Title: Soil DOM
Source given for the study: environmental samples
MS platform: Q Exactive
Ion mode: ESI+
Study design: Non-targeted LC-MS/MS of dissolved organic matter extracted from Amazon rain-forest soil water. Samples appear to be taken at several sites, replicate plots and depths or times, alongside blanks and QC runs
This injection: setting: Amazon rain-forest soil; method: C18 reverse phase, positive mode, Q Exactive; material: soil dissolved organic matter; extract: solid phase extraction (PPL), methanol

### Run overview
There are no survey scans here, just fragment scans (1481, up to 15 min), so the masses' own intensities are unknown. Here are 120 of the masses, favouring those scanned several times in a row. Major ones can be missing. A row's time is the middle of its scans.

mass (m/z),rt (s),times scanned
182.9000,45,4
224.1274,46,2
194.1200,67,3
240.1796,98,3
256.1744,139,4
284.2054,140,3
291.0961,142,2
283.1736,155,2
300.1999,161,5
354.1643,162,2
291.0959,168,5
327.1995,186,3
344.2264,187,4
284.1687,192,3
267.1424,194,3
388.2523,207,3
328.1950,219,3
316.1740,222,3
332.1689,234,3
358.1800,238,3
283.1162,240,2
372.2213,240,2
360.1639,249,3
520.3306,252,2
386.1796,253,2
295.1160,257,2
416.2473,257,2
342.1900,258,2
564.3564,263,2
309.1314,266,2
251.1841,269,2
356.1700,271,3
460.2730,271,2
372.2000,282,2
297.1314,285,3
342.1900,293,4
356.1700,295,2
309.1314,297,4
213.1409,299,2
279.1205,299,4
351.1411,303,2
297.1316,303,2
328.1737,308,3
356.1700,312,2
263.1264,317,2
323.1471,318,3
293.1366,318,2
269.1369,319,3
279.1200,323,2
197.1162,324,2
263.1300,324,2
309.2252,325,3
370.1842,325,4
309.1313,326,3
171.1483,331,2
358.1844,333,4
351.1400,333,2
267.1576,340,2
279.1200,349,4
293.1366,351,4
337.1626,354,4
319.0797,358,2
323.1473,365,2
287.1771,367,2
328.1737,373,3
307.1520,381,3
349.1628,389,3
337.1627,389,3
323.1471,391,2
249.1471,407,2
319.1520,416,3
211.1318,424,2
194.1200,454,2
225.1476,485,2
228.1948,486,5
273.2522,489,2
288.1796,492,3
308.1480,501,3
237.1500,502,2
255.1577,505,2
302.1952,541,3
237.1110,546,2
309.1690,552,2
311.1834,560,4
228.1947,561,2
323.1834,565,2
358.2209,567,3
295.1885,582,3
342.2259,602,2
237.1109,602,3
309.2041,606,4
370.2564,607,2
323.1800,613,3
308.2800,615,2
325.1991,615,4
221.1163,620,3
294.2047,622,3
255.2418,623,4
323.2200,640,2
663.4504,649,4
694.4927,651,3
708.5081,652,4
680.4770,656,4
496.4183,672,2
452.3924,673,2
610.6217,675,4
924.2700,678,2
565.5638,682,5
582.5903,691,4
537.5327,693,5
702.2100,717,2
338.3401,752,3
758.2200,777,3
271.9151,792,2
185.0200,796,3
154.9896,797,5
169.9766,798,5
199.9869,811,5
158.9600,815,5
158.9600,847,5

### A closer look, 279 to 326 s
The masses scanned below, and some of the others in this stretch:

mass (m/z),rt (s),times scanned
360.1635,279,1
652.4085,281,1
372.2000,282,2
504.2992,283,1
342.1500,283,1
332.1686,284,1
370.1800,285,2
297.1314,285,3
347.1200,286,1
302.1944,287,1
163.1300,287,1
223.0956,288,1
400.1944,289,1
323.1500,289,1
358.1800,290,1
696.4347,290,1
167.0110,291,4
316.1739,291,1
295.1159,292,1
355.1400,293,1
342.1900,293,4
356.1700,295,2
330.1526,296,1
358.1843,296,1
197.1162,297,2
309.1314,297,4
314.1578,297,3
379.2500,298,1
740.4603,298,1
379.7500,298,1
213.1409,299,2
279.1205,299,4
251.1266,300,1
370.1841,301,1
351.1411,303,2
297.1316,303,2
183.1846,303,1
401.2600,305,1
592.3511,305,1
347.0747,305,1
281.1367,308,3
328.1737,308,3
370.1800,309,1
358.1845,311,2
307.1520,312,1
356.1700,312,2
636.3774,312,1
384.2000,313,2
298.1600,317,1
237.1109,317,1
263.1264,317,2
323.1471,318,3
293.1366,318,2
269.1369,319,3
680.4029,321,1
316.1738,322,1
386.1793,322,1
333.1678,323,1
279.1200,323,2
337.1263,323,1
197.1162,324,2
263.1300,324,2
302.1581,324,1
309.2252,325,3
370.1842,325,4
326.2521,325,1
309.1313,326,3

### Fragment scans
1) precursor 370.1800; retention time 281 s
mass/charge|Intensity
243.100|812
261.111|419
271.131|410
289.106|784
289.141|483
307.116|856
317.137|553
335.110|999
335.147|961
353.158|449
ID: Probably not a sample metabolite as such: calcium adduct ion, CaC13H34N2O5S+.

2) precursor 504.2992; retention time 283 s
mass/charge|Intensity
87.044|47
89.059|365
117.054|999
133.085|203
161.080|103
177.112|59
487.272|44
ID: Likely COC(=O)COCCOCCOCCOCCOCCOCCOCCOCCOCCO (C21H42O12, [M+NH4]+).
Peak assignments: 87.044: C4H7O2+ | 89.059: C4H9O2+ (piece *CCOCCO) | 117.054: C5H9O3+ | 133.085: C6H13O3+ (piece *CCOCCOCCO) | 161.080: C7H13O4+ | 177.112: C8H17O4+ (piece *CCOCCOCCOCCO) | 487.272: C21H43O12+
Chance of each structure for C21H42O12 [M+NH4]+: COC(=O)COCCOCCOCCOCCOCCOCCOCCOCCOCCO 79% | other 21%

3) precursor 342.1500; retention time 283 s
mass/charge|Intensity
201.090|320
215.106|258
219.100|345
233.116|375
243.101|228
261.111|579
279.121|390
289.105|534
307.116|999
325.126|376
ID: Probably not a sample metabolite as such: calcium adduct ion, CaC16H29NO2Cl+.

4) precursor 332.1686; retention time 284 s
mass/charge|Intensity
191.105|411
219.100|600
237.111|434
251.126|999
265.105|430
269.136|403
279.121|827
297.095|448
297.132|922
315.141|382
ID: C15H26NO7+; most likely C15H22O7 as [M+NH4]+. No structure assigned.
Peak assignments: 191.105: C12H15O2+ | 219.100: C13H15O3+ | 237.111: C13H17O4+ | 251.126: C14H19O4+ | 265.105: C14H17O5+ | 279.121: C15H19O5+ | 297.132: C15H21O6+ | 315.141: C15H23O7+

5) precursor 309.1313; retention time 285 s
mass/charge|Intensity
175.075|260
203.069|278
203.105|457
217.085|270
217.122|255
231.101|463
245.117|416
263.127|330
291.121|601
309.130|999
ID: The ion is C16H21O6+.
Peak assignments: 175.075: C11H11O2+ | 203.069: C12H11O3+ | 203.105: C13H15O2+ | 217.085: C13H13O3+ | 217.122: C14H17O2+ | 231.101: C14H15O3+ | 245.117: C15H17O3+ | 263.127: C15H19O4+ | 291.121: C16H19O5+ | 309.130: precursor

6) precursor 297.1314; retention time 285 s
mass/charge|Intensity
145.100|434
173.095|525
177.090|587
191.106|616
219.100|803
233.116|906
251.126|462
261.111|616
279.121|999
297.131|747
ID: Comes out with scan 4, and the two masses fit one molecule, C15H22O7, as [M+NH4]+ there and [M+H-H2O]+ here. That would make the ion C15H21O6+.
Peak assignments: 145.100: C11H13+ | 173.095: C12H13O+ | 177.090: C11H13O2+ | 191.106: C12H15O2+ | 219.100: C13H15O3+ | 233.116: C14H17O3+ | 251.126: C14H19O4+ | 261.111: C15H17O4+ | 279.121: C15H19O5+ | 297.131: precursor

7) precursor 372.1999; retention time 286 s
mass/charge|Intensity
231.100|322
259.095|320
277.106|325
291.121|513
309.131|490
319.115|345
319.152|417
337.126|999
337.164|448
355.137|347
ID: C18H30NO7+; most likely C18H26O7 as [M+NH4]+. No structure assigned.

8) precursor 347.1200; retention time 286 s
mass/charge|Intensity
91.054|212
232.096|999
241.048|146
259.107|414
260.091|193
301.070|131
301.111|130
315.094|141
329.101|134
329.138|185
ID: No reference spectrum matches. Candidate ion formulas, none certain: C15H20N2NaO6+, score 0.13. Precursor loses CH4O to 315.094. Small ions: 91.054 C7H7+. Commonly read as 91.054 (benzyl or tropylium), though other structures fit.

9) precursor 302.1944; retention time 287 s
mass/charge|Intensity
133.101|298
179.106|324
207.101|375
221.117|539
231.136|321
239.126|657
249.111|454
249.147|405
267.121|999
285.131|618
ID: C15H28NO5+; most likely C15H24O5 as [M+NH4]+. No structure assigned.
Peak assignments: 133.101: C10H13+ | 207.101: C12H15O3+ | 221.117: C13H17O3+ | 239.126: C13H19O4+ | 249.147: C15H21O3+

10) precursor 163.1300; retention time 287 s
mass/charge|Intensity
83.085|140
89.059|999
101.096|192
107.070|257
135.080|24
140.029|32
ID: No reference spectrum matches. Formula: undetermined. Small ions: 89.059 C4H9O2+. Commonly read as 89.059 (polyethylene glycol unit), though other structures fit.

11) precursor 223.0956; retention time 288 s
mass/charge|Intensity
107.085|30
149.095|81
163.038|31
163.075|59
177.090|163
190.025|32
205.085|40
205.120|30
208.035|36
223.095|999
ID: The ion is C12H15O4+.
Peak assignments: 107.085: C8H11+ | 149.095: C10H13O+ | 163.038: C9H7O3+ | 163.075: C10H11O2+ | 177.090: C11H13O2+ | 205.085: C12H13O3+ | 223.095: precursor

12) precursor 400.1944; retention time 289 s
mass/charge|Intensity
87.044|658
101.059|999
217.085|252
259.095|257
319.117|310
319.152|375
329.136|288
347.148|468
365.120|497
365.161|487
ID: C19H30NO8+; most likely C19H26O8 as [M+NH4]+. No structure assigned. This scan alone may not settle the call.
Peak assignments: 87.044: C4H7O2+ | 101.059: C5H9O2+ | 217.085: C13H13O3+ | 319.117: C17H19O6+ | 319.152: C18H23O5+ | 329.136: C19H21O5+ | 347.148: C19H23O6+

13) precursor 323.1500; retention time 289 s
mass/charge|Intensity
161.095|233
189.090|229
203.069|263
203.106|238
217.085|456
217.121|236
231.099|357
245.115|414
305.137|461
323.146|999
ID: Likely metal adduct ion.

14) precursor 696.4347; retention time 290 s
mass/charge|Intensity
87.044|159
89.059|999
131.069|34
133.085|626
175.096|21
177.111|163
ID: Likely HO-PEG15-OH, OCCOCCOCCOCCOCCOCCOCCOCCOCCOCCOCCOCCOCCOCCOCCO (C30H62O16, [M+NH4]+).
Peak assignments: 87.044: C4H7O2+ | 89.059: C4H9O2+ (piece *CCOCCO) | 133.085: C6H13O3+ (piece *CCOCCOCCO) | 177.111: C8H17O4+ (piece *CCOCCOCCOCCO)
Chance of each structure for C30H62O16 [M+NH4]+: HO-PEG15-OH, OCCOCCOCCOCCOCCOCCOCCOCCOCCOCCOCCOCCOCCOCCOCCO 89% | other 11%

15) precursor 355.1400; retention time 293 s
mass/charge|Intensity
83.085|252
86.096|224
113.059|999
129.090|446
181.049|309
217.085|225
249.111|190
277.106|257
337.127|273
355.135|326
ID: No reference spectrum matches. Formula: undetermined. Small ions: 129.090 C7H13O2+, 113.059 C6H9O2+, 86.096 C5H12N+, 83.085 C6H11+. Commonly read as 86.096 (leucine or isoleucine immonium), though other structures fit.

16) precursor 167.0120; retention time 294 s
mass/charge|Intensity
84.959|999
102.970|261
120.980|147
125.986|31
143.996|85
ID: Likely inorganic or metal-containing ion.

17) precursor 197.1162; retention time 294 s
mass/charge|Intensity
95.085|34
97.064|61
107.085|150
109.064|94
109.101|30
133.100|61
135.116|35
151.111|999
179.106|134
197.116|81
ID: C11H17O3+; most likely C11H16O3 as [M+H]+. No structure assigned.
Peak assignments: 97.064: C6H9O+ | 107.085: C8H11+ | 109.064: C7H9O+ | 133.100: C10H13+ | 151.111: C10H15O+ | 179.106: C11H15O2+ | 197.116: precursor

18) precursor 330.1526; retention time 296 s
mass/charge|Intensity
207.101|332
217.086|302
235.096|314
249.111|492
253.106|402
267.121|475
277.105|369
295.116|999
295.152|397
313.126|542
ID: C15H24NO7+; most likely C15H20O7 as [M+NH4]+. No structure assigned.
Peak assignments: 207.101: C12H15O3+ | 217.086: C13H13O3+ | 235.096: C13H15O4+ | 249.111: C14H17O4+ | 253.106: C13H17O5+ | 267.121: C14H19O5+ | 277.105: C15H17O5+ | 295.116: C15H19O6+ | 313.126: C15H21O7+

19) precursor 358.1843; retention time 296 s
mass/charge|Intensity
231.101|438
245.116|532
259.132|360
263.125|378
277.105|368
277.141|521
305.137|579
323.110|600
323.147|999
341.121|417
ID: C17H28NO7+; most likely C17H24O7 as [M+NH4]+. No structure assigned.
Peak assignments: 231.101: C14H15O3+ | 245.116: C15H17O3+ | 259.132: C16H19O3+ | 277.105: C15H17O5+ | 305.137: C17H21O5+ | 323.147: C17H23O6+

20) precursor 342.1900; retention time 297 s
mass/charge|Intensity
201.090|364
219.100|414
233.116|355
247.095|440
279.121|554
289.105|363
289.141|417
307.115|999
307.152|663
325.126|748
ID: Probably not a sample metabolite as such: calcium adduct ion, CaC11H32N3O6+.

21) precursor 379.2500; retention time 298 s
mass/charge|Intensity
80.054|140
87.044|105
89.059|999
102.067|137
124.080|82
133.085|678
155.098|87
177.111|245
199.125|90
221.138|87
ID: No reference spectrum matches. Candidate ion formulas, none certain: C19H39O5S+, score 0.33. Small ions: 133.085 C6H13O3+, 89.059 C4H9O2+, 87.044 C4H7O2+. Commonly read as 133.085 (polyethylene glycol unit), 89.059 (polyethylene glycol unit), though other structures fit.

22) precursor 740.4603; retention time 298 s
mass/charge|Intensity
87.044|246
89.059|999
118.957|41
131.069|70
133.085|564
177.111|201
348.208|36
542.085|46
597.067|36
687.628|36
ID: Likely HO-PEG16-OH, OCCOCCOCCOCCOCCOCCOCCOCCOCCOCCOCCOCCOCCOCCOCCOCCO (C32H66O17, [M+NH4]+). Class: Organooxygen compounds.
Peak assignments: 87.044: C4H7O2+ | 89.059: C4H9O2+ (piece *CCOCCO) | 131.069: C6H11O3+ | 133.085: C6H13O3+ (piece *CCOCCOCCO) | 177.111: C8H17O4+ (piece *CCOCCOCCOCCO)
Chance of each structure for C32H66O17 [M+NH4]+: HO-PEG16-OH, OCCOCCOCCOCCOCCOCCOCCOCCOCCOCCOCCOCCOCCOCCOCCOCCO 82% | other 18%

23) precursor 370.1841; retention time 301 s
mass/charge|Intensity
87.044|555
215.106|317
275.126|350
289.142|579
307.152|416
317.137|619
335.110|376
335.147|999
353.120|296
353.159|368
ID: C18H28NO7+; most likely C18H24O7 as [M+NH4]+. No structure assigned.
Peak assignments: 87.044: C4H7O2+ | 275.126: C16H19O4+ | 289.142: C17H21O4+ | 307.152: C17H23O5+ | 317.137: C18H21O5+ | 335.147: C18H23O6+ | 353.159: C18H25O7+

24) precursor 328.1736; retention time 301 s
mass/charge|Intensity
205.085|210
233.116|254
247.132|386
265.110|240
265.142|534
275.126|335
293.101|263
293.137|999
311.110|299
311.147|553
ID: C16H26NO6+; most likely C16H22O6 as [M+NH4]+. No structure assigned.
Peak assignments: 233.116: C14H17O3+ | 247.132: C15H19O3+ | 265.142: C15H21O4+ | 275.126: C16H19O4+ | 293.137: C16H21O5+ | 311.147: C16H23O6+

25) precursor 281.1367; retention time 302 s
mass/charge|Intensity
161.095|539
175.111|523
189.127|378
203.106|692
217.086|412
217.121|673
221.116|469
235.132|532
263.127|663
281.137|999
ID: The ion is C15H21O5+.
Peak assignments: 161.095: C11H13O+ | 175.111: C12H15O+ | 189.127: C13H17O+ | 203.106: C13H15O2+ | 217.086: C13H13O3+ | 217.121: C14H17O2+ | 221.116: C13H17O3+ | 235.132: C14H19O3+ | 263.127: C15H19O4+ | 281.137: precursor

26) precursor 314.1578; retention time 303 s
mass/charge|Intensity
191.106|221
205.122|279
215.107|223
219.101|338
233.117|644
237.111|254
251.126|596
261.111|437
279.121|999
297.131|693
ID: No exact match. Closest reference: Ambrosic acid, C=C(C(=O)O)C1CC2(C)C(=O)CCC23OC1CC3C ([M+NH4]+ 282.1700), shifted by +31.9898 (+O2). (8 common, 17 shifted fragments) Formula C15H20O6, [M+NH4]+. Treat the relationship as a lead only.
Peak assignments: 191.106: C12H15O2+ | 205.122: C13H17O2+ | 215.107: C14H15O2+ | 219.101: C13H15O3+ | 233.117: C14H17O3+ | 251.126: C14H19O4+ | 261.111: C15H17O4+ | 279.121: C15H19O5+ | 297.131: C15H21O6+

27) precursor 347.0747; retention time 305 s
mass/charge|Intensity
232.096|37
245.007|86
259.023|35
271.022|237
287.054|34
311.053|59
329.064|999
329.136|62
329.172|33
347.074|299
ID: The ion is C17H15O8+.
Peak assignments: 311.053: C17H11O6+ | 329.064: C17H13O7+ | 347.074: precursor

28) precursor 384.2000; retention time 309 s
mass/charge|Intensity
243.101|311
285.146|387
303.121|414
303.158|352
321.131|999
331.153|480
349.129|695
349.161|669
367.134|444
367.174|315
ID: C19H30NO7+; most likely C19H26O7 as [M+NH4]+. No structure assigned.
Peak assignments: 285.146: C18H21O3+ | 303.121: C17H19O5+ | 303.158: C18H23O4+ | 321.131: C17H21O6+ | 331.153: C19H23O5+ | 367.174: C19H27O7+

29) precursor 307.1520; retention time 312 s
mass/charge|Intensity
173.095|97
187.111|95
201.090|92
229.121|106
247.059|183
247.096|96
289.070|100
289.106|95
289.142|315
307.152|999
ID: The ion is C17H23O5+.
Peak assignments: 173.095: C12H13O+ | 187.111: C13H15O+ | 201.090: C13H13O2+ | 229.121: C15H17O2+ | 247.096: C14H15O4+ | 289.142: C17H21O4+ | 307.152: precursor

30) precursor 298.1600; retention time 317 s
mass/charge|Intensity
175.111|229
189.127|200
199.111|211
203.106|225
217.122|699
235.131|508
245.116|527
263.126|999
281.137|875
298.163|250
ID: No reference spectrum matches. Formula: undetermined.

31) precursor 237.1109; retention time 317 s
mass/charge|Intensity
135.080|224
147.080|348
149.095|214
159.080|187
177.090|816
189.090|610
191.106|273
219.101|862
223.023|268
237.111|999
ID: The ion is C13H17O4+.
Peak assignments: 135.080: C9H11O+ | 147.080: C10H11O+ | 149.095: C10H13O+ | 159.080: C11H11O+ | 177.090: C11H13O2+ | 189.090: C12H13O2+ | 191.106: C12H15O2+ | 219.101: C13H15O3+ | 237.111: precursor

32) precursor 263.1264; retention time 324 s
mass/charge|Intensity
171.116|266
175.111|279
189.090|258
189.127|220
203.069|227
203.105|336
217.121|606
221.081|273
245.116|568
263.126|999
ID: The ion is C15H19O4+.
Peak assignments: 171.116: C13H15+ | 175.111: C12H15O+ | 189.090: C12H13O2+ | 189.127: C13H17O+ | 203.069: C12H11O3+ | 203.105: C13H15O2+ | 217.121: C14H17O2+ | 221.081: C12H13O4+ | 245.116: C15H17O3+ | 263.126: precursor

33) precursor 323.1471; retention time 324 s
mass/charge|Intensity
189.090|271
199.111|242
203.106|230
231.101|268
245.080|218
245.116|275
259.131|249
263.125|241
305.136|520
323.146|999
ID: The ion is C17H23O6+.
Peak assignments: 189.090: C12H13O2+ | 199.111: C14H15O+ | 203.106: C13H15O2+ | 231.101: C14H15O3+ | 245.080: C14H13O4+ | 245.116: C15H17O3+ | 259.131: C16H19O3+ | 305.136: C17H21O5+ | 323.146: precursor

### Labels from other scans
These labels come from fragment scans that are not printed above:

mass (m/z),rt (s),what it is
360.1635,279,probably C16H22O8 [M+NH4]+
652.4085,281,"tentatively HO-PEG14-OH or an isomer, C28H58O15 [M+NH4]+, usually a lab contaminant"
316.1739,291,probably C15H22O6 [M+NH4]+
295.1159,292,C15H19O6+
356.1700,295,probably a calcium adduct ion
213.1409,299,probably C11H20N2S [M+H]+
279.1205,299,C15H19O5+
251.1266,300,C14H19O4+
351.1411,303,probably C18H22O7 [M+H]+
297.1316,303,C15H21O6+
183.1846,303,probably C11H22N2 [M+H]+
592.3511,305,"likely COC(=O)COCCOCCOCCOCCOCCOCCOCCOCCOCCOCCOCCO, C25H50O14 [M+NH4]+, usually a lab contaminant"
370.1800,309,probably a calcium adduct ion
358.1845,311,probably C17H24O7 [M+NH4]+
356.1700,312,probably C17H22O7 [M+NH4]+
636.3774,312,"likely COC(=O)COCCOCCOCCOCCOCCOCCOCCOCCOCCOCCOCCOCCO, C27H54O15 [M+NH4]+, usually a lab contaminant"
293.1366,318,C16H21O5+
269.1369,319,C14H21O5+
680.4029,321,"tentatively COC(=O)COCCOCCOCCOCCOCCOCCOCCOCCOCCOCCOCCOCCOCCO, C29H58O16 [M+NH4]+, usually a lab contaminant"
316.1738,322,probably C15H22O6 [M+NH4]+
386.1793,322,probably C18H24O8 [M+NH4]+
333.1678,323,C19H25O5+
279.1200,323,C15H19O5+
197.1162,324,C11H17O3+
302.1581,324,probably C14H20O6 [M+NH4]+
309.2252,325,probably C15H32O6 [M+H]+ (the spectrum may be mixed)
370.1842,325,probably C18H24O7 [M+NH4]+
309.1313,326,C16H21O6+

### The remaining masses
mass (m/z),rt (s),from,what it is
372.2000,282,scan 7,probably C18H26O7 [M+NH4]+
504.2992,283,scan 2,"likely COC(=O)COCCOCCOCCOCCOCCOCCOCCOCCOCCO, C21H42O12 [M+NH4]+, usually a lab contaminant"
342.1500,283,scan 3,probably a calcium adduct ion
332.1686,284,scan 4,probably C15H22O7 [M+NH4]+
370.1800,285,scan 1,probably a calcium adduct ion
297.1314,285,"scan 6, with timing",probably [M+H-H2O]+ of the molecule that gives 332.1686 (C15H22O7)
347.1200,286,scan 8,not assigned
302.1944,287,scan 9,probably C15H24O5 [M+NH4]+
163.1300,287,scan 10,not assigned
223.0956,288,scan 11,C12H15O4+
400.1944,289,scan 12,probably C19H26O8 [M+NH4]+
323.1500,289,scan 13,probably a metal adduct ion
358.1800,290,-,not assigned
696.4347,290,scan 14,"likely HO-PEG15-OH, C30H62O16 [M+NH4]+, usually a lab contaminant"
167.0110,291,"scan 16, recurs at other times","probably an inorganic or metal-containing ion (perhaps background, or a peak's tail)"
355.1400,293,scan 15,not assigned
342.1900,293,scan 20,probably a calcium adduct ion
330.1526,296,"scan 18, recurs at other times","probably C15H20O7 [M+NH4]+ (perhaps background, or a peak's tail)"
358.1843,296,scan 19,probably C17H24O7 [M+NH4]+
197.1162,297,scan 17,probably C11H16O3 [M+H]+
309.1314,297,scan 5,C16H21O6+
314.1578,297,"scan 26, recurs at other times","probably C15H20O6 [M+NH4]+ (perhaps background, or a peak's tail)"
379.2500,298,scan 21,not assigned
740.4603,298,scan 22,"likely HO-PEG16-OH, C32H66O17 [M+NH4]+, usually a lab contaminant"
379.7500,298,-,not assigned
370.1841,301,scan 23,probably C18H24O7 [M+NH4]+
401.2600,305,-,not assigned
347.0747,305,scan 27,C17H15O8+
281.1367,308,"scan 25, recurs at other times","C15H21O5+ (perhaps background, or a peak's tail)"
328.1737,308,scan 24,probably C16H22O6 [M+NH4]+
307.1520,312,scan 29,C17H23O5+
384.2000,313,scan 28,probably C19H26O7 [M+NH4]+
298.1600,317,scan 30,not assigned
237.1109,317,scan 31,C13H17O4+
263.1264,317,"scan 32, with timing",probably [M+H-2H2O]+ of the molecule that gives 316.1738 (C15H22O6)
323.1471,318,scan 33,C17H23O6+
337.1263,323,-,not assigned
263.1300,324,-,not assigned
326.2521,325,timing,probably [M+NH4]+ of the molecule that gives 309.2252 (C15H32O6)

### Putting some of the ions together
- At 284 s, 2 masses probably come from one molecule, C15H22O7: 332.1686 [M+NH4]+ and 297.1314 [M+H-H2O]+.
- At 322 s, 2 masses probably come from one molecule, C15H22O6: 316.1738 [M+NH4]+ and 263.1264 [M+H-2H2O]+.
- At 325 s, 2 masses probably come from one molecule, C15H32O6: 309.2252 [M+H]+ and 326.2521 [M+NH4]+.